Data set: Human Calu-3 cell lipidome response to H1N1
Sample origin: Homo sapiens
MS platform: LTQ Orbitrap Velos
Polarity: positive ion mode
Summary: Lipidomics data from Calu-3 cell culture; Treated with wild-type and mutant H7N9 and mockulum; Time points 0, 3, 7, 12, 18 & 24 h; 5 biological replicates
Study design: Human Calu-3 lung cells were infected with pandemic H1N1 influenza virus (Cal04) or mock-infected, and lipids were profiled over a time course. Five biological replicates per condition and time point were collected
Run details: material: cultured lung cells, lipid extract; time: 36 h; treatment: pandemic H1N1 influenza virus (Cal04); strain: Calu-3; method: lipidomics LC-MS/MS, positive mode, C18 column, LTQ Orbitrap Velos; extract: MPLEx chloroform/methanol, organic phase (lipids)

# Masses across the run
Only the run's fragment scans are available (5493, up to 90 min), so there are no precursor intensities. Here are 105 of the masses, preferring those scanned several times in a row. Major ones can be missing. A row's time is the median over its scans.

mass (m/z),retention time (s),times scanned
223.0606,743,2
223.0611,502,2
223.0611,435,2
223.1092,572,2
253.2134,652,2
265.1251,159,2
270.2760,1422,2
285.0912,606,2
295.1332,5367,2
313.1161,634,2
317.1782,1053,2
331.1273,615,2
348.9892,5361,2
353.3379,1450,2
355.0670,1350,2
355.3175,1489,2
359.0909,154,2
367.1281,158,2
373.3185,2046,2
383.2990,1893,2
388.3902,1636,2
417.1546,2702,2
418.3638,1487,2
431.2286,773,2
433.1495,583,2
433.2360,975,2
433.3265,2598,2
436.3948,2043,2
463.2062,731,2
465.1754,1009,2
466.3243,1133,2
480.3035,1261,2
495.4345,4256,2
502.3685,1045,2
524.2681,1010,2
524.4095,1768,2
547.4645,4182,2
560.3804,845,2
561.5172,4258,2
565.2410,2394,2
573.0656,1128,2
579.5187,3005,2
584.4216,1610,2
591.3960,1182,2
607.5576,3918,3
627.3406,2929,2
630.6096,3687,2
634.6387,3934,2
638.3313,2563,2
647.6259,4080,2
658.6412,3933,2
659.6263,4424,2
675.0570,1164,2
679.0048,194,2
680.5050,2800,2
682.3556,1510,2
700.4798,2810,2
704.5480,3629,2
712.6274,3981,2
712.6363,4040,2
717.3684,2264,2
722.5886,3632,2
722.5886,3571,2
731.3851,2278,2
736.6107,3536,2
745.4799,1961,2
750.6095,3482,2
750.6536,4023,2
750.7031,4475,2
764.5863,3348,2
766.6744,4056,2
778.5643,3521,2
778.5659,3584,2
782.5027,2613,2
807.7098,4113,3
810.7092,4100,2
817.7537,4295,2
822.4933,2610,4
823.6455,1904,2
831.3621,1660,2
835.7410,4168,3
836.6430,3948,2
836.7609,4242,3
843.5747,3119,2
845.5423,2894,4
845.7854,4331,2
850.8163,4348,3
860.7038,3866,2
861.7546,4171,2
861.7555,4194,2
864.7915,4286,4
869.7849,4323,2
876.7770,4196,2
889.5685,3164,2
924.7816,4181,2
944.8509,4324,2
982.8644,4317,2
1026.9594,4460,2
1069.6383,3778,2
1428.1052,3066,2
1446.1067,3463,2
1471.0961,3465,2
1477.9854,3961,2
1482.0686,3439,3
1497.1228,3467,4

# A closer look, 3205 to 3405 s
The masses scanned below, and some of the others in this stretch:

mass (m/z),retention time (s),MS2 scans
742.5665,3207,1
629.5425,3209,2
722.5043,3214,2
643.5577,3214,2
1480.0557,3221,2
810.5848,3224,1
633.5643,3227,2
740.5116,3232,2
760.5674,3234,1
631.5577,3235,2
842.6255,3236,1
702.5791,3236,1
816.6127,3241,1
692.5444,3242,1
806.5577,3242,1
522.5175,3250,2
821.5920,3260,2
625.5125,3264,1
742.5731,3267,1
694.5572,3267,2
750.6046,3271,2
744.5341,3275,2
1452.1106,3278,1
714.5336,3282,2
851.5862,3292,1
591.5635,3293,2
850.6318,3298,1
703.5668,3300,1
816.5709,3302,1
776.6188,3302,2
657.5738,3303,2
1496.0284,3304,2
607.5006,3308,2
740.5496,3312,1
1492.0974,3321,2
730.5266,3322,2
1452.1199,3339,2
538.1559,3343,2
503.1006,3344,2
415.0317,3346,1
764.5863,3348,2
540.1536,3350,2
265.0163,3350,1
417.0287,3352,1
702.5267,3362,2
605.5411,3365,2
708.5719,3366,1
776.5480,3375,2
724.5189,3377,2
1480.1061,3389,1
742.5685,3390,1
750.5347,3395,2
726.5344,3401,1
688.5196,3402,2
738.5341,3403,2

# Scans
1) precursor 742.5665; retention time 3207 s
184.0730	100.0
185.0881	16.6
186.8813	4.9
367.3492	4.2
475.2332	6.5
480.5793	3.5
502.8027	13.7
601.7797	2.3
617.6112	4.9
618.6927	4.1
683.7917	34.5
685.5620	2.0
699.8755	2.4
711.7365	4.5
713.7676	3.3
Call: Ion formula probably C40H80NNaO7P+. What was isolated is the M+2 isotope of that ion. Confidence 0.51.

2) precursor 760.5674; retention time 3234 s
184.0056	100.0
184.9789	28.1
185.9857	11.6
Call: Ion formula probably C42H81NO8P+. What was isolated is the M+2 isotope of that ion.

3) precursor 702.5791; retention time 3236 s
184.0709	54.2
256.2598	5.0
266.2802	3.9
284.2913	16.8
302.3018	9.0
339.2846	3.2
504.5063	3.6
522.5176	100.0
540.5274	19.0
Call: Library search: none. No confident formula. Precursor loses C6H10O5 to 540.5274, C6H12O6 to 522.5176.

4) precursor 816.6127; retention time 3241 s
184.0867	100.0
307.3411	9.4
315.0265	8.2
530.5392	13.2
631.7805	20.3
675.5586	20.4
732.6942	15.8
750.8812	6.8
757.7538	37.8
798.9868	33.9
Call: Ion formula probably C45H87NO9P+. A better scan would help confirm this. Confidence 0.66.
Annotated peaks:
- 675.5586: C42H75O6+

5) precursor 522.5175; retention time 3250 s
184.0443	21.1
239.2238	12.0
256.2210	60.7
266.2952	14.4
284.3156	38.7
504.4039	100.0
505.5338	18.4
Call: Ion formula probably C34H66NO2+. What was isolated is the M+2 isotope of that ion.

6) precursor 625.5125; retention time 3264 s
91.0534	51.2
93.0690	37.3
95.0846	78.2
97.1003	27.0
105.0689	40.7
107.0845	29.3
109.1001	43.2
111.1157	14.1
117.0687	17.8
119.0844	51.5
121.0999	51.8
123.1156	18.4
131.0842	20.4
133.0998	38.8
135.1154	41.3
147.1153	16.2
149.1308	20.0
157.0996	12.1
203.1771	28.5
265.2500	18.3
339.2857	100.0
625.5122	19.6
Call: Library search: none. No confident formula. Low-mass fragments fit 97.1003 C7H13+, 95.0846 C7H11+, 93.0690 C7H9+, 91.0534 C7H7+.

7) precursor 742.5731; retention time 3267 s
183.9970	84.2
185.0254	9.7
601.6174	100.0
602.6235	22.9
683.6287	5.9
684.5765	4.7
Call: Ion formula probably C42H81NO7P+.

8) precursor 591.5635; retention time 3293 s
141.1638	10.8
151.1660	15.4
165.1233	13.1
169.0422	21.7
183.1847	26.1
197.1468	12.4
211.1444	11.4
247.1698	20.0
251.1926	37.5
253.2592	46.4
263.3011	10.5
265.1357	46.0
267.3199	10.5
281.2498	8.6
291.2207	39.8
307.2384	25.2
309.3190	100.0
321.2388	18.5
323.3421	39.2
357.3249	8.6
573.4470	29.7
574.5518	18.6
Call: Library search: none. No confident formula. Low-mass fragments fit 165.1233 C6H17N2O3+, 141.1638 C10H21+.

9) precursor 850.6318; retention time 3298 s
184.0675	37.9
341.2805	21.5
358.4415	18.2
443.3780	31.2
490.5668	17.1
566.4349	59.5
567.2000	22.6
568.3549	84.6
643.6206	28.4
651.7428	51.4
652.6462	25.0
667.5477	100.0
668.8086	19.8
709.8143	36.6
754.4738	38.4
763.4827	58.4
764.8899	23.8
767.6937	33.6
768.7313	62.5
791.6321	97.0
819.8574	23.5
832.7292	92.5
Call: Likely formula C49H88NO8P ([M+H]+, ion C49H89NO8P+). Some main peaks are unassigned, so the spectrum may be mixed.

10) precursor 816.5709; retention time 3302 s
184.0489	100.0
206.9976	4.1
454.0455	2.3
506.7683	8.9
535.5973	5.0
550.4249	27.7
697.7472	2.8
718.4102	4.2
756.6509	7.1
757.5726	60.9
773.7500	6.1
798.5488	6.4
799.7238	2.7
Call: A weak lead: PC 36:3;O2, C44H82NO10P, [M+H]+. A better scan would help confirm this. Confidence 0.59.
Annotated peaks:
- 757.5726: C43H82O8P+ (CHNO2 lost)
- 550.4249: C29H61NO6P+

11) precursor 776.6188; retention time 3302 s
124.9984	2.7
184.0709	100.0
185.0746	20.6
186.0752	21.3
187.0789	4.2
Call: Ion formula probably C43H87NO8P+. A better scan would help confirm this.

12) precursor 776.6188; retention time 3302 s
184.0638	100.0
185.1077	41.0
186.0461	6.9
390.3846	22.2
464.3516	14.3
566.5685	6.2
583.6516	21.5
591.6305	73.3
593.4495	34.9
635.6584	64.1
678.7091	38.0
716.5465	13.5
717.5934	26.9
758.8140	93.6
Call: Likely formula C43H86NO8P ([M+H]+, ion C43H87NO8P+). Confidence 0.88. Likely class: Glycerophospholipids. A better scan would help confirm this.
Annotated peaks:
- 566.5685: C40H72N+
- 464.3516: C24H51NO5P+

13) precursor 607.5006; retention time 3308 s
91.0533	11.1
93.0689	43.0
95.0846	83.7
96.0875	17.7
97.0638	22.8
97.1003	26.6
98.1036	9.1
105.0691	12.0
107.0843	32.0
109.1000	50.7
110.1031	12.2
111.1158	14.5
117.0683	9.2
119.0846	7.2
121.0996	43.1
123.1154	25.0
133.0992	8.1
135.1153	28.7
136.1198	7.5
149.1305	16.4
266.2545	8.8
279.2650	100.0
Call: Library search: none. No confident formula. Low-mass fragments fit 105.0691 C8H9+, 97.1003 C7H13+, 95.0846 C7H11+, 91.0533 C7H7+.

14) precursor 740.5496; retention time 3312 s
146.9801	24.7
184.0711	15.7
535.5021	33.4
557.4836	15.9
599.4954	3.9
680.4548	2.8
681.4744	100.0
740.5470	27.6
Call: Ion formula probably C42H77NO7P+. What was isolated is the M+2 isotope of that ion. Confidence 0.57.

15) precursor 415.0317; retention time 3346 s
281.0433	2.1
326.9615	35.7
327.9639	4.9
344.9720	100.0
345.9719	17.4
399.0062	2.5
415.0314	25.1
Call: Likely inorganic or metal-containing ion. Confidence 0.80.

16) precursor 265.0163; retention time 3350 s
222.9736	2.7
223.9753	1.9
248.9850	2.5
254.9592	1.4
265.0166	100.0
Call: Likely inorganic or metal-containing ion. Confidence 0.80.

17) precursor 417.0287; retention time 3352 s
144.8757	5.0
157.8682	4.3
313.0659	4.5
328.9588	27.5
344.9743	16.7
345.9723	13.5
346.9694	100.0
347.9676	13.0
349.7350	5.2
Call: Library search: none. Tentative formulas, best first: C12H15N2NaO11P+, score 0.29.

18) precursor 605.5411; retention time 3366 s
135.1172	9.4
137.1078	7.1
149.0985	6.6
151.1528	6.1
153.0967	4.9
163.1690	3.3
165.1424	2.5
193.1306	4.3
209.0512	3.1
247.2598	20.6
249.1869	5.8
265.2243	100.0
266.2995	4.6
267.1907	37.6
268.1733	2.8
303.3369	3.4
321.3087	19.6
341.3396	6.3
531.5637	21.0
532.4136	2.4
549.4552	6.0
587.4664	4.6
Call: Ion formula probably C39H71O4+. What was isolated is the M+2 isotope of that ion.

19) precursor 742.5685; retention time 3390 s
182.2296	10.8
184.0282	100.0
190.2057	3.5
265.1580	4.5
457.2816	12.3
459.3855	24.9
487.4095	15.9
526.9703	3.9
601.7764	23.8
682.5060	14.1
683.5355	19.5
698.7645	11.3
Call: Ion formula probably C40H82NNaO7P+. Confidence 0.64. Likely class: Glycerophospholipids. A better scan would help confirm this.
Annotated peaks:
- 265.1580: C19H21O+

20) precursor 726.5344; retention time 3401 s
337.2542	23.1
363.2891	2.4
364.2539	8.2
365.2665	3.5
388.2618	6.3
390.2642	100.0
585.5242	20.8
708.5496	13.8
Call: Ion formula probably C41H75NO7P+. What was isolated is the M+2 isotope of that ion. Confidence 0.60.

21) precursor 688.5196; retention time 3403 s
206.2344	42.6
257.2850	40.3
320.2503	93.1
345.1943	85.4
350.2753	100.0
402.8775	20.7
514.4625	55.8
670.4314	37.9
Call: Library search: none. Tentative formulas, best first: C38H76NO5P2+, score 0.24.

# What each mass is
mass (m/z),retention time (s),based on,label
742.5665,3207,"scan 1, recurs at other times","perhaps an isotope peak of C40H80NNaO7P+ (perhaps background, or a peak's tail)"
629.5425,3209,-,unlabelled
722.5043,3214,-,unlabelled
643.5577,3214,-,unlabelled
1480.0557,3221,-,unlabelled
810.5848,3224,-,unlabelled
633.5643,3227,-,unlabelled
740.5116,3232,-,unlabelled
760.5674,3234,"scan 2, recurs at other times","perhaps an isotope peak of C42H81NO8P+ (perhaps background, or a peak's tail)"
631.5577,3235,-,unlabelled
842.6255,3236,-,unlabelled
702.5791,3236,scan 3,unlabelled
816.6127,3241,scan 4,tentatively C45H87NO9P+
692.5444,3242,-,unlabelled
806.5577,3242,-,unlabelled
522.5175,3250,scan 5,perhaps an isotope peak of C34H66NO2+
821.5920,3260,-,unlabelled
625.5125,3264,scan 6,unlabelled
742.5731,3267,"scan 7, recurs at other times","tentatively C42H81NO7P+ (perhaps background, or a peak's tail)"
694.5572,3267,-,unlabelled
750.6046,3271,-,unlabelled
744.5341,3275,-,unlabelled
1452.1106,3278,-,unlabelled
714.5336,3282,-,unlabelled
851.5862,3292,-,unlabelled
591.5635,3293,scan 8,unlabelled
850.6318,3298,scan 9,probably C49H88NO8P [M+H]+ (the spectrum may be mixed)
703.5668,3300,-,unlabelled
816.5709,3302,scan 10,"tentatively PC 36:3;O2, C44H82NO10P [M+H]+"
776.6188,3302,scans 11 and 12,probably C43H86NO8P [M+H]+
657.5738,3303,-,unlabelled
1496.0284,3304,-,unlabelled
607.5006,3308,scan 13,unlabelled
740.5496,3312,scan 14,perhaps an isotope peak of C42H77NO7P+
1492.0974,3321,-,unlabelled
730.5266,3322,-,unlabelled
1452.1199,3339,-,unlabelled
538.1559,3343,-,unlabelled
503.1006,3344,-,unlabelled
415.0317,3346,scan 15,probably an inorganic or metal-containing ion
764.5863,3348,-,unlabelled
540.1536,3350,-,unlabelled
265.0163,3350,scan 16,probably an inorganic or metal-containing ion
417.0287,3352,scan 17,unlabelled
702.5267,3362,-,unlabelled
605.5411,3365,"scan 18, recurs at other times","perhaps an isotope peak of C39H71O4+ (perhaps background, or a peak's tail)"
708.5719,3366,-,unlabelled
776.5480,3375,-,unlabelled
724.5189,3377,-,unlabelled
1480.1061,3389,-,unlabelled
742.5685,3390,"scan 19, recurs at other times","tentatively C40H82NNaO7P+ (perhaps background, or a peak's tail)"
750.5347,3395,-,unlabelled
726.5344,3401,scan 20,perhaps an isotope peak of C41H75NO7P+
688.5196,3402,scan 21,unlabelled
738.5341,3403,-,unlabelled